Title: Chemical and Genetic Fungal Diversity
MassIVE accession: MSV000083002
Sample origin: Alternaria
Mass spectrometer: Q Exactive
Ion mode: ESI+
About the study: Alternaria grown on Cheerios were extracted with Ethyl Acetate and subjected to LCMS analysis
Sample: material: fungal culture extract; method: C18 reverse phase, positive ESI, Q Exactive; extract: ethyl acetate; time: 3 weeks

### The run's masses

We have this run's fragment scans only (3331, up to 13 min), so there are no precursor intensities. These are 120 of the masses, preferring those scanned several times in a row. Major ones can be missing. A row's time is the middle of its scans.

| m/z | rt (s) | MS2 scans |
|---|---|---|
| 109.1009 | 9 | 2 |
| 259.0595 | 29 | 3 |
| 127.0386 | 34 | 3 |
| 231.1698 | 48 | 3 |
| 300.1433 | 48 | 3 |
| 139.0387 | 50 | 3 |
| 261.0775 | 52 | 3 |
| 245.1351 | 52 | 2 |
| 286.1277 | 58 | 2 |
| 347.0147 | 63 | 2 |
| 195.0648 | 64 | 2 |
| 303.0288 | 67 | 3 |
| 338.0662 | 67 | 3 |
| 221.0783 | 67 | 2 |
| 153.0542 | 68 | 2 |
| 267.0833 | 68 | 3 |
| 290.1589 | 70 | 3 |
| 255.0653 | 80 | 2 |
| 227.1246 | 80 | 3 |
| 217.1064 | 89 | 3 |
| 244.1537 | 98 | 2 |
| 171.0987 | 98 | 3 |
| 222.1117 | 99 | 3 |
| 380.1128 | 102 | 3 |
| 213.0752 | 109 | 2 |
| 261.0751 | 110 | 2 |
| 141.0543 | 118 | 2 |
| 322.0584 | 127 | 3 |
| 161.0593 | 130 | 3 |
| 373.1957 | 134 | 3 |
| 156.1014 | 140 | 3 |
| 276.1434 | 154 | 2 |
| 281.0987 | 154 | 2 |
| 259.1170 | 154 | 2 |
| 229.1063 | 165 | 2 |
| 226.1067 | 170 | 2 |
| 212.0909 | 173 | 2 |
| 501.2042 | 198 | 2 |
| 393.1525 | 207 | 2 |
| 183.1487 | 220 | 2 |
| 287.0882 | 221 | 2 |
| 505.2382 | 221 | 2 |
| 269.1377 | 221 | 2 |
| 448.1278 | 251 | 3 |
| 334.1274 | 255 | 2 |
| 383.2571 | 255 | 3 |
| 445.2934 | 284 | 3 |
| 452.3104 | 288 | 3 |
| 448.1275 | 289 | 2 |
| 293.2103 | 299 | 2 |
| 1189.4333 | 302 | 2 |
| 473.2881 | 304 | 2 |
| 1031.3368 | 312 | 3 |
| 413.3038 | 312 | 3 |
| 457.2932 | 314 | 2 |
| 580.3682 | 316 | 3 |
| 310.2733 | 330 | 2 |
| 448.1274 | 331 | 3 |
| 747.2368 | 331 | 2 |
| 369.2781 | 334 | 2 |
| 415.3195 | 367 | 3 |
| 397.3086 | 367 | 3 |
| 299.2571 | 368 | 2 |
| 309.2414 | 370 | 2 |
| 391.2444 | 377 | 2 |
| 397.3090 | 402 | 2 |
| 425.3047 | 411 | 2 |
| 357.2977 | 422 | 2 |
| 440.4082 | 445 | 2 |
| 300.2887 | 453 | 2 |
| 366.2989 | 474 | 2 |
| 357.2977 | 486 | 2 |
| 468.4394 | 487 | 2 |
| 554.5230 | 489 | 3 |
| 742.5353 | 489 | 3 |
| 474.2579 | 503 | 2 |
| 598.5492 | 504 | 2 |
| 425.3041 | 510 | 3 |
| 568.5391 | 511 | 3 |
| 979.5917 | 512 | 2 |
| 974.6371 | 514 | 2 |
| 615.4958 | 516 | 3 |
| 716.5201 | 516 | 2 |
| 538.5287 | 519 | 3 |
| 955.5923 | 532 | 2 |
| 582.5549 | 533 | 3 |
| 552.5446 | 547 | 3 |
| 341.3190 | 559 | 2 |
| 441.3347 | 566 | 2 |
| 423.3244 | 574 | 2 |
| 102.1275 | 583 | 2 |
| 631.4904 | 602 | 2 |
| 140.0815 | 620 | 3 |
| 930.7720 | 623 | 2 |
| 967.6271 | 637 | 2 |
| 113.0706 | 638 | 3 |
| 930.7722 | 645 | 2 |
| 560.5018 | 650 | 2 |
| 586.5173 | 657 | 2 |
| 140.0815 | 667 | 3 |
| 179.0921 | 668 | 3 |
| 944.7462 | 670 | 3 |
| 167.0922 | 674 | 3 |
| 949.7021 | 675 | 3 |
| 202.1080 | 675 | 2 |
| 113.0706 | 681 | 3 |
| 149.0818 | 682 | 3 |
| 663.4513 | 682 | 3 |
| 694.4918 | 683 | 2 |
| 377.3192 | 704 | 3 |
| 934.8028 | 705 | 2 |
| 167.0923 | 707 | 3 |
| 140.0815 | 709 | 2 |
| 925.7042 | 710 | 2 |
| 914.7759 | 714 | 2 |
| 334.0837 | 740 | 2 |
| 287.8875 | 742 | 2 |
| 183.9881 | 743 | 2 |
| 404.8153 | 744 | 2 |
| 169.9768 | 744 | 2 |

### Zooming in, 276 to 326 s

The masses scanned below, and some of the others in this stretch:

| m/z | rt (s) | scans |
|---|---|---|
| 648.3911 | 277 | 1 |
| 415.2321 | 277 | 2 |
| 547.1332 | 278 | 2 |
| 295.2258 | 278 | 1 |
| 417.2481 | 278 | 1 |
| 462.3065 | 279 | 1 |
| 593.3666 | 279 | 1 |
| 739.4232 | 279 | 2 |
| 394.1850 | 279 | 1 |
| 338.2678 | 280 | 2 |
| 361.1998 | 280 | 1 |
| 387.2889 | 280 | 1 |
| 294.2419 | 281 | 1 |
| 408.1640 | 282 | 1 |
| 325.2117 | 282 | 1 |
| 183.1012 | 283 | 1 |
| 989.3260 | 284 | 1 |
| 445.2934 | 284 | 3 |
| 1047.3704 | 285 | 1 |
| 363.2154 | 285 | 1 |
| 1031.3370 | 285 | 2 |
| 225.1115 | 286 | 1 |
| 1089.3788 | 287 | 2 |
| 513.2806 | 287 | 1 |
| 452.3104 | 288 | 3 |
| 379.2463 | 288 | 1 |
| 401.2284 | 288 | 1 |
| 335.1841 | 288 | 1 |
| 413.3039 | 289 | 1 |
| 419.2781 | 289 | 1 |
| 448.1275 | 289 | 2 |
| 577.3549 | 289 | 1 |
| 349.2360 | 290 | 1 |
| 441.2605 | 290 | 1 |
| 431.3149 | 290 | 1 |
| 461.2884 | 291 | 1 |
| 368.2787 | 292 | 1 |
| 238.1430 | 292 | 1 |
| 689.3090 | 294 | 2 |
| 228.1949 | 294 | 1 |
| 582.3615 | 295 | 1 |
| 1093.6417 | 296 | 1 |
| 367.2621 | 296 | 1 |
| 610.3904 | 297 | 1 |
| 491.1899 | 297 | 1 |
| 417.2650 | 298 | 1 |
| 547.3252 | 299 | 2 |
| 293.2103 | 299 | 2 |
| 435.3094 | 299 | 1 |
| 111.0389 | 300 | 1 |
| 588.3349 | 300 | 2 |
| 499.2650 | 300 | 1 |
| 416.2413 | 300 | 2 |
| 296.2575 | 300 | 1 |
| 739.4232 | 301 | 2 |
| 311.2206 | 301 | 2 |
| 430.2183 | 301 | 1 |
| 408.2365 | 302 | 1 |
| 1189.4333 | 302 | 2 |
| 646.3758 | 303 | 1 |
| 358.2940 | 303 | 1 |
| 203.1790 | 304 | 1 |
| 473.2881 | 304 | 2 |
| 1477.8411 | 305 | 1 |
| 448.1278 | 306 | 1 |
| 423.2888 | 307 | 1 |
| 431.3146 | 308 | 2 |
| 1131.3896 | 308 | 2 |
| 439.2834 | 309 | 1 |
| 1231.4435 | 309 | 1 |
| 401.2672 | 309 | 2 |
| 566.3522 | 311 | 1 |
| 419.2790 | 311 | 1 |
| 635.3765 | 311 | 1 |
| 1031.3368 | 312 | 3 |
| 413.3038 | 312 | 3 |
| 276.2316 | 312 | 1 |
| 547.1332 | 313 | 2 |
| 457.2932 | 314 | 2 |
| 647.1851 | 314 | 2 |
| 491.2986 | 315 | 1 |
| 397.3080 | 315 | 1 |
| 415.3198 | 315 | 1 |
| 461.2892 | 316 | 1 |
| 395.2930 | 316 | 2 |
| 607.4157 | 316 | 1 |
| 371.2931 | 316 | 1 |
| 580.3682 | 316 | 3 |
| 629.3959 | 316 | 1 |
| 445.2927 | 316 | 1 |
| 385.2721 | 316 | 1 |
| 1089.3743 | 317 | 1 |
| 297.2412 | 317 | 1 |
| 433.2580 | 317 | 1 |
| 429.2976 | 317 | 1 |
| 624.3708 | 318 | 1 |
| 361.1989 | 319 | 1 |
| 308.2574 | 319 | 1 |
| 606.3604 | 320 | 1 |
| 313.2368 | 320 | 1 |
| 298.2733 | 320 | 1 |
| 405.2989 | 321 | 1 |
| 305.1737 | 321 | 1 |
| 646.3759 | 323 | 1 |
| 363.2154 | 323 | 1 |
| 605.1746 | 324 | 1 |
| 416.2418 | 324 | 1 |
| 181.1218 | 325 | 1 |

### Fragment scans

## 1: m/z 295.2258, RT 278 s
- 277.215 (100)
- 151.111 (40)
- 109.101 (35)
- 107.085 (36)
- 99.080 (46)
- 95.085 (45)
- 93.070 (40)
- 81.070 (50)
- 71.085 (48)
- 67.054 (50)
C18H30O3, seen as [M+H]+: FA 18:3;O. Belongs to fatty acid.
Annotated peaks:
- 277.215 C18H29O2+
- 151.111 C10H15O+
- 109.101 C8H13+
- 107.085 C8H11+
- 99.080 C6H11O+
- 95.085 C7H11+
- 93.070 C7H9+
- 81.070 C6H9+
- 71.085 C5H11+
- 67.054 C5H7+

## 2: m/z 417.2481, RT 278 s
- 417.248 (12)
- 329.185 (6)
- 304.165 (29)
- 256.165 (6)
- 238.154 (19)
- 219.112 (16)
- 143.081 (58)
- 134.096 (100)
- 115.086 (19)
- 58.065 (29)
Ion C22H33N4O4+, likely [M+H]+ of C22H32N4O4; structure open. Likely class: Carboxylic acids and derivatives.
Possible structures for C22H32N4O4 [M+H]+ (probability):
- 0.14 CC(C)CC1N=C(O)C(C)N(C)C(=O)CN=C(O)C(Cc2ccccc2)N(C)C1=O
- 0.03 CC(C)CC1NC(=O)C(Cc2ccccc2)N(C)C(=O)CNC(=O)C(C)N(C)C1=O (in silico)
- 0.83 other
Annotated peaks:
- 417.248 precursor
- 329.185 C19H25N2O3+
- 304.165 C16H22N3O3+
- 256.165 C12H22N3O3+
- 238.154 C12H20N3O2+
- 219.112 C12H15N2O2+
- 143.081 C6H11N2O2+
- 134.096 C9H12N+
- 115.086 C5H11N2O+
- 58.065 C3H8N+

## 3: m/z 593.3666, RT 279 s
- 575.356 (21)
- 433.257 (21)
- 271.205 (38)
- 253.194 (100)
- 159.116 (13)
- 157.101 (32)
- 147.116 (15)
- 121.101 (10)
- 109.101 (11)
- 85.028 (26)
Ion formula C33H53O9+; adduct and structure open. Likely class: Steroids and steroid derivatives.
Annotated peaks:
- 575.356 C33H51O8+
- 433.257 C25H37O6+
- 271.205 C19H27O+
- 253.194 C19H25+
- 159.116 C12H15+
- 157.101 C12H13+
- 147.116 C11H15+
- 109.101 C8H13+
- 85.028 C4H5O2+

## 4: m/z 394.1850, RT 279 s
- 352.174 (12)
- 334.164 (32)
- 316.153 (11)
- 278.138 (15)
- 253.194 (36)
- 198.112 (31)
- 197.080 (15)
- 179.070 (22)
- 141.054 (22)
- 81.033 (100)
Ion C20H28NO7+, likely [M+H]+ of C20H27NO7; structure open.
Annotated peaks:
- 352.174 C18H26NO6+
- 334.164 C18H24NO5+
- 316.153 C18H22NO4+
- 278.138 C15H20NO4+
- 253.194 C19H25+
- 198.112 C10H16NO3+
- 197.080 C10H13O4+
- 179.070 C10H11O3+
- 141.054 C7H9O3+
- 81.033 C5H5O+

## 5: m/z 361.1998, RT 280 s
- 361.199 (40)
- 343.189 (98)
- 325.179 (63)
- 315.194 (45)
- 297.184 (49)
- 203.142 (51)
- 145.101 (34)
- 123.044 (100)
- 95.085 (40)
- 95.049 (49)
Ion formula C21H29O5+; adduct and structure open. Likely class: Prenol lipids.
Annotated peaks:
- 361.199 precursor
- 343.189 C21H27O4+
- 325.179 C21H25O3+
- 315.194 C20H27O3+
- 297.184 C20H25O2+
- 203.142 C14H19O+
- 145.101 C11H13+
- 123.044 C7H7O2+
- 95.085 C7H11+
- 95.049 C6H7O+

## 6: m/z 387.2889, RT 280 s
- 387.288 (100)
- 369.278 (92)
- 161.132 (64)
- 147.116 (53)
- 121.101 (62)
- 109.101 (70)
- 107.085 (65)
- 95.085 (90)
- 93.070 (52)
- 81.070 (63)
Ion formula C25H39O3+; adduct and structure open.
Annotated peaks:
- 387.288 precursor
- 369.278 C25H37O2+
- 161.132 C12H17+
- 147.116 C11H15+
- 109.101 C8H13+
- 107.085 C8H11+
- 95.085 C7H11+
- 93.070 C7H9+
- 81.070 C6H9+

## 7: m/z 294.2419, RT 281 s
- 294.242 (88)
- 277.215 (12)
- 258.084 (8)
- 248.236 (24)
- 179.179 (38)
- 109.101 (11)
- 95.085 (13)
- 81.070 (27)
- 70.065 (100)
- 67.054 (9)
Ion formula C18H32NO2+; adduct and structure open.
Annotated peaks:
- 294.242 precursor
- 277.215 C18H29O2+
- 248.236 C17H30N+
- 179.179 C13H23+
- 109.101 C8H13+
- 95.085 C7H11+
- 81.070 C6H9+
- 67.054 C5H7+

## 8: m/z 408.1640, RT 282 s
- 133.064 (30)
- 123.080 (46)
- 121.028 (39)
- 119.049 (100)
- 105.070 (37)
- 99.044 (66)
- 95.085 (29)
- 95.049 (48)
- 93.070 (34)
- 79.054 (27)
Ion C20H26NO8+, likely [M+NH4]+ of C20H22O8; structure open.
Annotated peaks:
- 133.064 C9H9O+
- 123.080 C8H11O+
- 121.028 C7H5O2+
- 119.049 C8H7O+
- 105.070 C8H9+
- 99.044 C5H7O2+
- 95.085 C7H11+
- 95.049 C6H7O+
- 93.070 C7H9+
- 79.054 C6H7+

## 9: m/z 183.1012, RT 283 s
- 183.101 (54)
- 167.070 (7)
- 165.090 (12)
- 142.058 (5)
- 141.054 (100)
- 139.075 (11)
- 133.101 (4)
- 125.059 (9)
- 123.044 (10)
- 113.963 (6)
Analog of 2-Methyl-5-(prop-1-en-2-yl)cyclohex-3-enone (C=C(C)C1C=CC(C)C(=O)C1); mass difference +31.9898, +O2. Likely C10H14O3, observed as [M+H]+. The link is tentative.
Annotated peaks:
- 183.101 precursor
- 165.090 C10H13O2+
- 141.054 C7H9O3+
- 139.075 C8H11O2+
- 125.059 C7H9O2+
- 123.044 C7H7O2+

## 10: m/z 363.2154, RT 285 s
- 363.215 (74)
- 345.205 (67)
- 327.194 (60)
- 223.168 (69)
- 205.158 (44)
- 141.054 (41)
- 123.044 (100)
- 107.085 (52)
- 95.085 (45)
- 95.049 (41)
Ion formula C21H31O5+; adduct and structure open. Likely class: Prenol lipids.
Annotated peaks:
- 363.215 precursor
- 345.205 C21H29O4+
- 327.194 C21H27O3+
- 223.168 C14H23O2+
- 205.158 C14H21O+
- 141.054 C7H9O3+
- 123.044 C7H7O2+
- 107.085 C8H11+
- 95.085 C7H11+
- 95.049 C6H7O+

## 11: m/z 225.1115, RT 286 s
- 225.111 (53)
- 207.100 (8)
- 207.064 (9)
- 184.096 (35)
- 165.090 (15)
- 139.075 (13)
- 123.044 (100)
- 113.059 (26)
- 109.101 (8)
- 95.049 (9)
Ion C12H17O4+, likely [M+H]+ of C12H16O4; structure open.
Annotated peaks:
- 225.111 precursor
- 207.100 C12H15O3+
- 165.090 C10H13O2+
- 139.075 C8H11O2+
- 123.044 C7H7O2+
- 113.059 C6H9O2+
- 109.101 C8H13+
- 95.049 C6H7O+

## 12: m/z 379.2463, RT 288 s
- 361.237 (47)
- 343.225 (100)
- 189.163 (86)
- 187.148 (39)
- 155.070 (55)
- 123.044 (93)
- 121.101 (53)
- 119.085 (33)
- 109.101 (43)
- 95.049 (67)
Ion formula C22H35O5+; adduct and structure open. Likely class: Prenol lipids.
Annotated peaks:
- 361.237 C22H33O4+
- 343.225 C22H31O3+
- 189.163 C14H21+
- 187.148 C14H19+
- 155.070 C8H11O3+
- 123.044 C7H7O2+
- 119.085 C9H11+
- 109.101 C8H13+
- 95.049 C6H7O+

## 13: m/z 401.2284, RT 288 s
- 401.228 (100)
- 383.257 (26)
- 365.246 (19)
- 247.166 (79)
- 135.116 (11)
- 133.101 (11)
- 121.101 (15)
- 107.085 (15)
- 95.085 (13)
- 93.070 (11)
Ion C22H34NaO5+, likely [M+Na]+ of C22H34O5; structure open.
Annotated peaks:
- 401.228 precursor
- 247.166 C14H24NaO2+
- 135.116 C10H15+
- 133.101 C10H13+
- 107.085 C8H11+
- 95.085 C7H11+
- 93.070 C7H9+

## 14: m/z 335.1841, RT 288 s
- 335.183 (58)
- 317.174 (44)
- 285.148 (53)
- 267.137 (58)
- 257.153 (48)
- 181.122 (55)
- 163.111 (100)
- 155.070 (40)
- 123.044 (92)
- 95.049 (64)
Level 4: C19H27O5+.
Annotated peaks:
- 335.183 precursor
- 317.174 C19H25O4+
- 285.148 C18H21O3+
- 267.137 C18H19O2+
- 257.153 C17H21O2+
- 181.122 C11H17O2+
- 163.111 C11H15O+
- 155.070 C8H11O3+
- 123.044 C7H7O2+
- 95.049 C6H7O+

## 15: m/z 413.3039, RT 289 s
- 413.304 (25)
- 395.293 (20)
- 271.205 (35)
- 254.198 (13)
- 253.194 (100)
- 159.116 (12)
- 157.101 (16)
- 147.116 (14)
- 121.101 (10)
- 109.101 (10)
Ion formula C27H41O3+; adduct and structure open. Likely class: Steroids and steroid derivatives.
Annotated peaks:
- 413.304 precursor
- 395.293 C27H39O2+
- 271.205 C19H27O+
- 253.194 C19H25+
- 159.116 C12H15+
- 157.101 C12H13+
- 147.116 C11H15+
- 109.101 C8H13+

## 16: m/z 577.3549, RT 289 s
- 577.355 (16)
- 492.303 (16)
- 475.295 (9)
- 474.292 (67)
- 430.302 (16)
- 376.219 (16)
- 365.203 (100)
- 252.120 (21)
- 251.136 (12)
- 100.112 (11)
Ion C28H50N4NaO7+, likely [M+Na]+ of C28H50N4O7; structure open.
Annotated peaks:
- 577.355 precursor
- 492.303 C24H43N3NaO6+
- 474.292 C24H41N3NaO5+
- 430.302 C23H41N3NaO3+
- 376.219 C18H31N3NaO4+
- 252.120 C11H19NNaO4+
- 251.136 C11H20N2NaO3+
- 100.112 C6H14N+

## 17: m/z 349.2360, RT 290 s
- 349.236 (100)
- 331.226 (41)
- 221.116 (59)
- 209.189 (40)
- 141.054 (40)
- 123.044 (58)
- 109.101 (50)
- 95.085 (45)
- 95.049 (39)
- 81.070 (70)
Ion formula C21H33O4+; adduct and structure open. Likely class: Prenol lipids.
Annotated peaks:
- 349.236 precursor
- 331.226 C21H31O3+
- 221.116 C13H17O3+
- 209.189 C14H25O+
- 141.054 C7H9O3+
- 123.044 C7H7O2+
- 109.101 C8H13+
- 95.085 C7H11+
- 95.049 C6H7O+
- 81.070 C6H9+

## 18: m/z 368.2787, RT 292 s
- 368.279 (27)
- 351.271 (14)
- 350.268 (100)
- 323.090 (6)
Ion formula C21H38NO4+; adduct and structure open.
Annotated peaks:
- 368.279 precursor
- 350.268 C21H36NO3+

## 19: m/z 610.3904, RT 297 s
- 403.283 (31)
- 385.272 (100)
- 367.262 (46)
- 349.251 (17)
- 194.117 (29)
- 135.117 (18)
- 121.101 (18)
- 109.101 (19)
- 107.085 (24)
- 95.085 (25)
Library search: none. Formula: undetermined. Small ions: 135.117 C10H15+, 109.101 C8H13+, 107.085 C8H11+, 95.085 C7H11+.

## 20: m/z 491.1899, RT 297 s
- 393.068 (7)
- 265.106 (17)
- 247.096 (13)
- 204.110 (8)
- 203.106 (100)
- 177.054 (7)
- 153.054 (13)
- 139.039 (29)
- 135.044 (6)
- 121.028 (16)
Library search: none. Ranked ion formulas (unconfirmed): C25H31O10+, score 0.73. Assuming C25H31O10+: assigned ions: 265.106 C14H17O5+, 247.096 C14H15O4+, 203.106 C13H15O2+, 177.054 C10H9O3+, 153.054 C8H9O3+, 139.039 C7H7O3+, 135.044 C8H7O2+, 121.028 C7H5O2+.

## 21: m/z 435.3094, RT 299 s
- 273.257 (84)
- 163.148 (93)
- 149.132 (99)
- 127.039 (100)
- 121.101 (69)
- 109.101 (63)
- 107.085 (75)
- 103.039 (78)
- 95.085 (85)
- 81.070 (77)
Ion formula C26H43O5+; adduct and structure open. Likely class: Prenol lipids.
Annotated peaks:
- 273.257 C20H33+
- 163.148 C12H19+
- 149.132 C11H17+
- 127.039 C6H7O3+
- 109.101 C8H13+
- 107.085 C8H11+
- 103.039 C4H7O3+
- 95.085 C7H11+
- 81.070 C6H9+

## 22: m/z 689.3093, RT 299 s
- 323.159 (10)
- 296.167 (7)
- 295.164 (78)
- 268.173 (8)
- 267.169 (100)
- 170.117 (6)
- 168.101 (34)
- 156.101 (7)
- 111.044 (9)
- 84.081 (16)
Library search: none. Formula: undetermined. Small ions: 170.117 C9H16NO2+, 156.101 C8H14NO2+, 111.044 C6H7O2+, 84.081 C5H10N+. Possible markers: 84.081 (lysine or pipecolate immonium).

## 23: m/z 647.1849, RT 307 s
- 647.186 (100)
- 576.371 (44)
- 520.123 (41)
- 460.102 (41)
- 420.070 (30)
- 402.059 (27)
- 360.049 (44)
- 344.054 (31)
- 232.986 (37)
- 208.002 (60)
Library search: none. Formula: undetermined.

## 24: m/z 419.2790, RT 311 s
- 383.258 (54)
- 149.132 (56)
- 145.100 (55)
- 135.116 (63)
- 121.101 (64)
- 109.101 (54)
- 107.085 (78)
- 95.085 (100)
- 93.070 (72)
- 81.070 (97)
Ion C25H39O5+, likely [M+H]+ of C25H38O5; structure open.
Annotated peaks:
- 383.258 C25H35O3+
- 149.132 C11H17+
- 145.100 C11H13+
- 135.116 C10H15+
- 109.101 C8H13+
- 107.085 C8H11+
- 95.085 C7H11+
- 93.070 C7H9+
- 81.070 C6H9+

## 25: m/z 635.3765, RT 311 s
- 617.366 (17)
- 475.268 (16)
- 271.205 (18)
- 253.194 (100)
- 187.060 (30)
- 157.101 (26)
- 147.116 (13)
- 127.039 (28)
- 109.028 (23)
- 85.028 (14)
Ion formula C35H55O10+; adduct and structure open. Likely class: Steroids and steroid derivatives.
Annotated peaks:
- 617.366 C35H53O9+
- 475.268 C27H39O7+
- 271.205 C19H27O+
- 253.194 C19H25+
- 187.060 C8H11O5+
- 157.101 C12H13+
- 147.116 C11H15+
- 127.039 C6H7O3+
- 109.028 C6H5O2+
- 85.028 C4H5O2+

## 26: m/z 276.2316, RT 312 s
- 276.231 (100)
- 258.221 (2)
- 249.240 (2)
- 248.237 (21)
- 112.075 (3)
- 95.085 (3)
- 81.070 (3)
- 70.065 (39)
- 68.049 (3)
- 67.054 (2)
Ion formula C18H30NO+; adduct and structure open.
Annotated peaks:
- 276.231 precursor
- 258.221 C18H28N+
- 248.237 C17H30N+
- 112.075 C6H10NO+
- 95.085 C7H11+
- 81.070 C6H9+
- 70.065 C4H8N+
- 68.049 C4H6N+
- 67.054 C5H7+

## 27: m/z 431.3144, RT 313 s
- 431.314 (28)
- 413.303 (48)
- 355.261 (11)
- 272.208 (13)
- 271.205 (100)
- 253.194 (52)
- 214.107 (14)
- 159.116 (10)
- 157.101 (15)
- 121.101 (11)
Ion formula C27H43O4+; adduct and structure open. Likely class: Steroids and steroid derivatives.
Annotated peaks:
- 431.314 precursor
- 413.303 C27H41O3+
- 355.261 C24H35O2+
- 271.205 C19H27O+
- 253.194 C19H25+
- 159.116 C12H15+
- 157.101 C12H13+

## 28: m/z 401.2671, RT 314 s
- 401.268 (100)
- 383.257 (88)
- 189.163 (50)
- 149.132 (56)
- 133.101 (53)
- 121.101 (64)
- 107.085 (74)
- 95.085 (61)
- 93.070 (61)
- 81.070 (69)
Level 3: related to the [M+H-H2O]+ ion of terpestacin, CC1=CCC2(C)C(=O)C(O)=C(C(C)CO)C2CC=C(C)C(O)CCC(C)=CCC1, with +O (+15.9949 Da). That gives C25H37O4+. Likely change: an extra oxygen (hydroxylated or oxidized form). The link is tentative.
Annotated peaks:
- 401.268 precursor
- 383.257 C25H35O3+
- 189.163 C14H21+
- 149.132 C11H17+
- 133.101 C10H13+
- 107.085 C8H11+
- 95.085 C7H11+
- 93.070 C7H9+
- 81.070 C6H9+

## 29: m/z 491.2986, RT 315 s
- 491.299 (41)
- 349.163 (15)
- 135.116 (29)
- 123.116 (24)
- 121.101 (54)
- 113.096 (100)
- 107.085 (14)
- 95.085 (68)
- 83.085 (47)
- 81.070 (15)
Ion formula C28H43O7+; adduct and structure open.
Annotated peaks:
- 491.299 precursor
- 349.163 C19H25O6+
- 135.116 C10H15+
- 123.116 C9H15+
- 113.096 C7H13O+
- 107.085 C8H11+
- 95.085 C7H11+
- 83.085 C6H11+
- 81.070 C6H9+

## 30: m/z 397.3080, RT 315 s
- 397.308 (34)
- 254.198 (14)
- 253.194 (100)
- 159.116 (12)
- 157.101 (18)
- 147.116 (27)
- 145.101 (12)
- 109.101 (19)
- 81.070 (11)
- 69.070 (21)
Ion formula C27H41O2+; adduct and structure open.
Annotated peaks:
- 397.308 precursor
- 253.194 C19H25+
- 159.116 C12H15+
- 157.101 C12H13+
- 147.116 C11H15+
- 145.101 C11H13+
- 109.101 C8H13+
- 81.070 C6H9+
- 69.070 C5H9+

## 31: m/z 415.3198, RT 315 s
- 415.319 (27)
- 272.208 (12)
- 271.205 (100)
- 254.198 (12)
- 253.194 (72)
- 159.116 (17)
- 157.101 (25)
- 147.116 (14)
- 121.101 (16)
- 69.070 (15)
C27H42O3, seen as [M+H]+. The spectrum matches diosgenin, C1CC2(C)C(=CCC3C2CCC2(C)C3CC3OC4(CCC(C)CO4)C(C)C32)CC1O (MSI level 2). (Lipids and lipid-like molecules > Prenol lipids).
Annotated peaks:
- 415.319 precursor
- 271.205 C19H27O+
- 253.194 C19H25+
- 159.116 C12H15+
- 157.101 C12H13+
- 147.116 C11H15+

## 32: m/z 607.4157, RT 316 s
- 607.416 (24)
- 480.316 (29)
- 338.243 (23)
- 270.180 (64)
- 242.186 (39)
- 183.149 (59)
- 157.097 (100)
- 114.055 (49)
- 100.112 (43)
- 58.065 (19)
Ion C31H55N6O6+, likely [M+H]+ of C31H54N6O6; structure open.
Annotated peaks:
- 607.416 precursor
- 480.316 C24H42N5O5+
- 338.243 C18H32N3O3+
- 270.180 C13H24N3O3+
- 242.186 C12H24N3O2+
- 183.149 C10H19N2O+
- 157.097 C7H13N2O2+
- 114.055 C5H8NO2+
- 100.112 C6H14N+
- 58.065 C3H8N+

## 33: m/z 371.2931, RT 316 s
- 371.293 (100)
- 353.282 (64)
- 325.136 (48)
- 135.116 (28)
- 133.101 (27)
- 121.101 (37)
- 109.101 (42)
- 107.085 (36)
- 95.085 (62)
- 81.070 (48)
Ion formula C25H39O2+; adduct and structure open.
Annotated peaks:
- 371.293 precursor
- 353.282 C25H37O+
- 135.116 C10H15+
- 133.101 C10H13+
- 109.101 C8H13+
- 107.085 C8H11+
- 95.085 C7H11+
- 81.070 C6H9+

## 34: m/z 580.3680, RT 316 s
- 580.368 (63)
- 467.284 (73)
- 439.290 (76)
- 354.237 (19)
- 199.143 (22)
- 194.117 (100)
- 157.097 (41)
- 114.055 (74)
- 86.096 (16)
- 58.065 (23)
C29H49N5O7, seen as [M+H]+. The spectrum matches destruxin B2, CC(C)CC1OC(=O)CCNC(=O)C(C)N(C)C(=O)C(C(C)C)N(C)C(=O)C(C(C)C)NC(=O)C2CCCN2C1=O (MSI level 2). Class: Organic acids and derivatives > Peptidomimetics.
Annotated peaks:
- 580.368 precursor
- 467.284 C23H39N4O6+
- 439.290 C22H39N4O5+
- 354.237 C18H32N3O4+
- 199.143 C10H19N2O2+
- 194.117 C11H16NO2+
- 157.097 C7H13N2O2+
- 114.055 C5H8NO2+
- 86.096 C5H12N+
- 58.065 C3H8N+

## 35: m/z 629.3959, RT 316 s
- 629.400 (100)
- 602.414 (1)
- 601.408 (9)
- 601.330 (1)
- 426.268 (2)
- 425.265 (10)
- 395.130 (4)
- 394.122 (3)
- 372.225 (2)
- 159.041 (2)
Comes out with scan 32, and together they fit one molecule, C31H54N6O6, as [M+H]+ there and [M+Na]+ here. The ion is then C31H54N6NaO6+.

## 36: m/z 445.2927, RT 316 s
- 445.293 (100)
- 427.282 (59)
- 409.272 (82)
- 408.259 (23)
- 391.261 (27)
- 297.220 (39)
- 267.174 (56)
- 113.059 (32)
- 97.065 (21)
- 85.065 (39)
Ion formula C27H41O5+; adduct and structure open.
Annotated peaks:
- 445.293 precursor
- 427.282 C27H39O4+
- 409.272 C27H37O3+
- 391.261 C27H35O2+
- 297.220 C21H29O+
- 267.174 C19H23O+
- 113.059 C6H9O2+
- 97.065 C6H9O+
- 85.065 C5H9O+

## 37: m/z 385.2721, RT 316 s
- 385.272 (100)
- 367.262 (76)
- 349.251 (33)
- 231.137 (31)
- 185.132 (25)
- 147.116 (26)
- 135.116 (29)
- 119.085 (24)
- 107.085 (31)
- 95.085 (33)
Ion formula C25H37O3+; adduct and structure open.
Annotated peaks:
- 385.272 precursor
- 367.262 C25H35O2+
- 349.251 C25H33O+
- 231.137 C15H19O2+
- 185.132 C14H17+
- 147.116 C11H15+
- 135.116 C10H15+
- 119.085 C9H11+
- 107.085 C8H11+
- 95.085 C7H11+

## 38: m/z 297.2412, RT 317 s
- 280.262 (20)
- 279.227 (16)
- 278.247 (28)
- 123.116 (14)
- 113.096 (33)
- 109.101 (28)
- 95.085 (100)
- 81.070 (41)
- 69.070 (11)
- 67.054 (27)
Ion formula C18H33O3+; adduct and structure open.
Annotated peaks:
- 123.116 C9H15+
- 113.096 C7H13O+
- 109.101 C8H13+
- 95.085 C7H11+
- 81.070 C6H9+
- 69.070 C5H9+
- 67.054 C5H7+

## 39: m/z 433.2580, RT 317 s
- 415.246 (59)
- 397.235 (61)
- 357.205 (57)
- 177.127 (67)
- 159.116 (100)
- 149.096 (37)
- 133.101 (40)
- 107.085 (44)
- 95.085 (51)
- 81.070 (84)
Ion formula C25H37O6+; adduct and structure open.
Annotated peaks:
- 415.246 C25H35O5+
- 397.235 C25H33O4+
- 357.205 C22H29O4+
- 177.127 C12H17O+
- 159.116 C12H15+
- 149.096 C10H13O+
- 133.101 C10H13+
- 107.085 C8H11+
- 95.085 C7H11+
- 81.070 C6H9+

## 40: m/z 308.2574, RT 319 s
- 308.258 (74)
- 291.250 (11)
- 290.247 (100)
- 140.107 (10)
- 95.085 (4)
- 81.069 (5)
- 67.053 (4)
Ion C19H34NO2+, likely [M+H]+ of C19H33NO2; structure open.
Possible structures for C19H33NO2 [M+H]+ (probability):
- 0.13 Pumiliotoxin A, CCC(O)C(C)=CCC(C)C=C1CN2CCCC2C(C)(O)C1
- 0.04 CCC=C(C)C(O)CC(C)C=C1CN2CCCC2C(C)(O)C1
- 0.83 other
Annotated peaks:
- 308.258 precursor
- 290.247 C19H32NO+
- 140.107 C8H14NO+
- 95.085 C7H11+
- 81.069 C6H9+
- 67.053 C5H7+

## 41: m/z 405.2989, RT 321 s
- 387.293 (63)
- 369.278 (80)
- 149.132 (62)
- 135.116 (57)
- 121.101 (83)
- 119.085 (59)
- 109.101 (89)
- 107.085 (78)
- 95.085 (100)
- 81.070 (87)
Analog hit: cholic acid | CC(CCC(=O)O)C1CCC2C3C(O)CC4CC(O)CCC4(C)C3CC(O)C12C | [M+H-H2O]+ | delta +14.0157 | +CH2. That gives C25H41O4+. Suggests one more CH2 (methylated form or homolog). The scaffold is a hypothesis.
Annotated peaks:
- 369.278 C25H37O2+
- 149.132 C11H17+
- 135.116 C10H15+
- 119.085 C9H11+
- 109.101 C8H13+
- 107.085 C8H11+
- 95.085 C7H11+
- 81.070 C6H9+

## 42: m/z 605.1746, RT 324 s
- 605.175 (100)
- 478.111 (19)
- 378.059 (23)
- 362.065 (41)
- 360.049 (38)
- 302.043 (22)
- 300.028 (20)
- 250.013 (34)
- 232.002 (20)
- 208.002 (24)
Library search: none. Formula: undetermined.

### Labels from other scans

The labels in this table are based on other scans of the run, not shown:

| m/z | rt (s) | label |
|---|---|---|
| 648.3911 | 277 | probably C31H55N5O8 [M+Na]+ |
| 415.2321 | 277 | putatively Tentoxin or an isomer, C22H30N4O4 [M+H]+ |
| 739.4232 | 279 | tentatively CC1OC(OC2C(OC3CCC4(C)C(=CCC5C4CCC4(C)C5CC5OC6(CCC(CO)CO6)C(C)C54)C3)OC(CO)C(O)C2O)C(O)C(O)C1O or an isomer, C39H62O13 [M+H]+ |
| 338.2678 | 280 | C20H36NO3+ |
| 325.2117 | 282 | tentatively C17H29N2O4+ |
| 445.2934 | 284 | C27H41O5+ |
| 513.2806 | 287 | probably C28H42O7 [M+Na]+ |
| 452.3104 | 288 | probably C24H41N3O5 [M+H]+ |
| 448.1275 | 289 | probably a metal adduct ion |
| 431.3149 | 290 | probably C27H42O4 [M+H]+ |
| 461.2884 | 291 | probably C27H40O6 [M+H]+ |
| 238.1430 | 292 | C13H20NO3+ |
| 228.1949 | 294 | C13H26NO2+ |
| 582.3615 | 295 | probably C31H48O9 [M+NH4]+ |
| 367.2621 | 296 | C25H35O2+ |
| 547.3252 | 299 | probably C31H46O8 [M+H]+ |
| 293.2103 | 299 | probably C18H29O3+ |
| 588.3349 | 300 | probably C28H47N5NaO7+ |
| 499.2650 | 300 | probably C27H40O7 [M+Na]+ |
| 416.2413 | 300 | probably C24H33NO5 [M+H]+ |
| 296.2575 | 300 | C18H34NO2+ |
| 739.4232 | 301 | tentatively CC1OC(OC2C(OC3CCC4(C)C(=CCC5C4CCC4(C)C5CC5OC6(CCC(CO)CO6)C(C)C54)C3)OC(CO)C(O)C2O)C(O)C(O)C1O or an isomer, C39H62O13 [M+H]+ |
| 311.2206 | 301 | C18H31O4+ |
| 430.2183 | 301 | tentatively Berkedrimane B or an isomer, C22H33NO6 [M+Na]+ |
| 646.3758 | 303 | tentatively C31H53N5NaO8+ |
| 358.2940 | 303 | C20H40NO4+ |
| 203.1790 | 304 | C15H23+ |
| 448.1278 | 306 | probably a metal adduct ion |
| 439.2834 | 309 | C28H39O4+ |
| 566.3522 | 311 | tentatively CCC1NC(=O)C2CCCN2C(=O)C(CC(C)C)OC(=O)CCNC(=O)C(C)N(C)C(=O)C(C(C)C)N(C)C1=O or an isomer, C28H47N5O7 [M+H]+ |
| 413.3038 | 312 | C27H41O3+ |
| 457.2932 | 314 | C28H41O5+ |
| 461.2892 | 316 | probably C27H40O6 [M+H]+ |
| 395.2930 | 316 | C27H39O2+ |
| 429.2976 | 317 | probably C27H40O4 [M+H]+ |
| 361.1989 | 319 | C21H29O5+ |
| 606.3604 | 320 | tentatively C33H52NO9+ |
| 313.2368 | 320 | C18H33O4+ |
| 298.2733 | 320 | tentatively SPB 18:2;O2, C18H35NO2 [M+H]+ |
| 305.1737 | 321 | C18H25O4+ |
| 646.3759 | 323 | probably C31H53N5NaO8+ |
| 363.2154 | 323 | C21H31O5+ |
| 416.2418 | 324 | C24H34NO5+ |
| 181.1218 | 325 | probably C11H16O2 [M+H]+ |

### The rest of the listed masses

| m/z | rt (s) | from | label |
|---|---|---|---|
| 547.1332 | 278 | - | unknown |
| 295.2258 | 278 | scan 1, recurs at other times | putatively FA 18:3;O, C18H30O3 [M+H]+ (perhaps background, or a peak's tail) |
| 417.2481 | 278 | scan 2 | probably C22H32N4O4 [M+H]+ |
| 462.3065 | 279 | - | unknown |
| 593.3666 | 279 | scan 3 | C33H53O9+ |
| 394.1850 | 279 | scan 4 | probably C20H27NO7 [M+H]+ |
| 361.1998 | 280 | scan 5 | C21H29O5+ |
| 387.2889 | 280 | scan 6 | C25H39O3+ |
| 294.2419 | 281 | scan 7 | C18H32NO2+ |
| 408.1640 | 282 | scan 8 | probably C20H22O8 [M+NH4]+ |
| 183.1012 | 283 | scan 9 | probably C10H14O3 [M+H]+ |
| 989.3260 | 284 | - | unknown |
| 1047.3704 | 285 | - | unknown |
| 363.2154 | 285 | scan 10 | C21H31O5+ |
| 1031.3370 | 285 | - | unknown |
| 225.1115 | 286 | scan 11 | probably C12H16O4 [M+H]+ |
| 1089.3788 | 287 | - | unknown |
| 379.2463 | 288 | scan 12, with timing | probably [M+H]+ of the molecule that gives 401.2284 (C22H34O5) |
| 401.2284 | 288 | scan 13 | probably C22H34O5 [M+Na]+ |
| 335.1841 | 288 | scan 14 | C19H27O5+ |
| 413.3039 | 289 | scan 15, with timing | probably [M+H-H2O]+ of the molecule that gives 431.3149 (C27H42O4) |
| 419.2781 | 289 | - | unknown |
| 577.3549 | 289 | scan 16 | probably C28H50N4O7 [M+Na]+ |
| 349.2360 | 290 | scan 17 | C21H33O4+ |
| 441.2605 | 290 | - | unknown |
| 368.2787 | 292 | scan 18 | C21H38NO4+ |
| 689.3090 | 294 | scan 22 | unknown |
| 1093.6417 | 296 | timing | probably [2M+H]+ of the molecule that gives 547.3252 (C31H46O8) |
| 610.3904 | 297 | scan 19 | unknown |
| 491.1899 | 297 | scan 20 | unknown |
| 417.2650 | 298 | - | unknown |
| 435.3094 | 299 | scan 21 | C26H43O5+ |
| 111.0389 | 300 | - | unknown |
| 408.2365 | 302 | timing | probably [M+H]+ of the molecule that gives 430.2183 (tentatively Berkedrimane B or an isomer) |
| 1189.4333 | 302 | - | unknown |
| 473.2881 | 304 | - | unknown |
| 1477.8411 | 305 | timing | probably [2M+H]+ of the molecule that gives 739.4232 (C39H62O13) |
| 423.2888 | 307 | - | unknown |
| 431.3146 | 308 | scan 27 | C27H43O4+ |
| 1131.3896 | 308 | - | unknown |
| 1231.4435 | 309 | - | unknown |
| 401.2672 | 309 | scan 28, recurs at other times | C25H37O4+ (perhaps background, or a peak's tail) |
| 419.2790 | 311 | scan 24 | probably C25H38O5 [M+H]+ |
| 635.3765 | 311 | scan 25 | C35H55O10+ |
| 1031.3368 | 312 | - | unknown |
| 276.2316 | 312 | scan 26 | C18H30NO+ |
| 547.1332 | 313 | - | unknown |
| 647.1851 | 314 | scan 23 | unknown |
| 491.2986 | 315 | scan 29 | C28H43O7+ |
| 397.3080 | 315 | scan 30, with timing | probably [M+H-H2O]+ of the molecule that gives 415.3198 (putatively diosgenin) |
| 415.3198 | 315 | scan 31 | putatively diosgenin, C27H42O3 [M+H]+ |
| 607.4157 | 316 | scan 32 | probably C31H54N6O6 [M+H]+ |
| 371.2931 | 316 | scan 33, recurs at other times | C25H39O2+ (perhaps background, or a peak's tail) |
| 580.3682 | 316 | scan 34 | putatively destruxin B2, C29H49N5O7 [M+H]+ |
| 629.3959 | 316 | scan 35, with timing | probably [M+Na]+ of the molecule that gives 607.4157 (C31H54N6O6) |
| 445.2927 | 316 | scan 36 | C27H41O5+ |
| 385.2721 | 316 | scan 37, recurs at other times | C25H37O3+ (perhaps background, or a peak's tail) |
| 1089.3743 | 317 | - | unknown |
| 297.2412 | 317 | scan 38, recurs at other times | C18H33O3+ (perhaps background, or a peak's tail) |
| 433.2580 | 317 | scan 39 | C25H37O6+ |
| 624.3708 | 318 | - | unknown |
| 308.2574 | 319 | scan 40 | probably C19H33NO2 [M+H]+ |
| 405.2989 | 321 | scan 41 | C25H41O4+ |
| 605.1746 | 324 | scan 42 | unknown |

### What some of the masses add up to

- At 288 s, 2 masses probably come from one molecule, C22H34O5: 401.2284 [M+Na]+ and 379.2463 [M+H]+.
- At 290 s, 2 masses probably come from one molecule, C27H42O4: 431.3149 [M+H]+ and 413.3039 [M+H-H2O]+.
- At 299 s, 2 masses probably come from one molecule, C31H46O8: 547.3252 [M+H]+ and 1093.6417 [2M+H]+.
- At 301 s, 2 masses probably come from one molecule, tentatively CC1OC(OC2C(OC3CCC4(C)C(=CCC5C4CCC4(C)C5CC5OC6(CCC(CO)CO6)C(C)C54)C3)OC(CO)C(O)C2O)C(O)C(O)C1O or an isomer (C39H62O13): 739.4232 [M+H]+ and 1477.8411 [2M+H]+.
- At 301 s, 2 masses probably come from one molecule, tentatively Berkedrimane B or an isomer (C22H33NO6): 430.2183 [M+Na]+ and 408.2365 [M+H]+.
- At 315 s, 2 masses probably come from one molecule, putatively diosgenin (C27H42O3): 415.3198 [M+H]+ and 397.3080 [M+H-H2O]+.
- At 316 s, 2 masses probably come from one molecule, C31H54N6O6: 607.4157 [M+H]+ and 629.3959 [M+Na]+.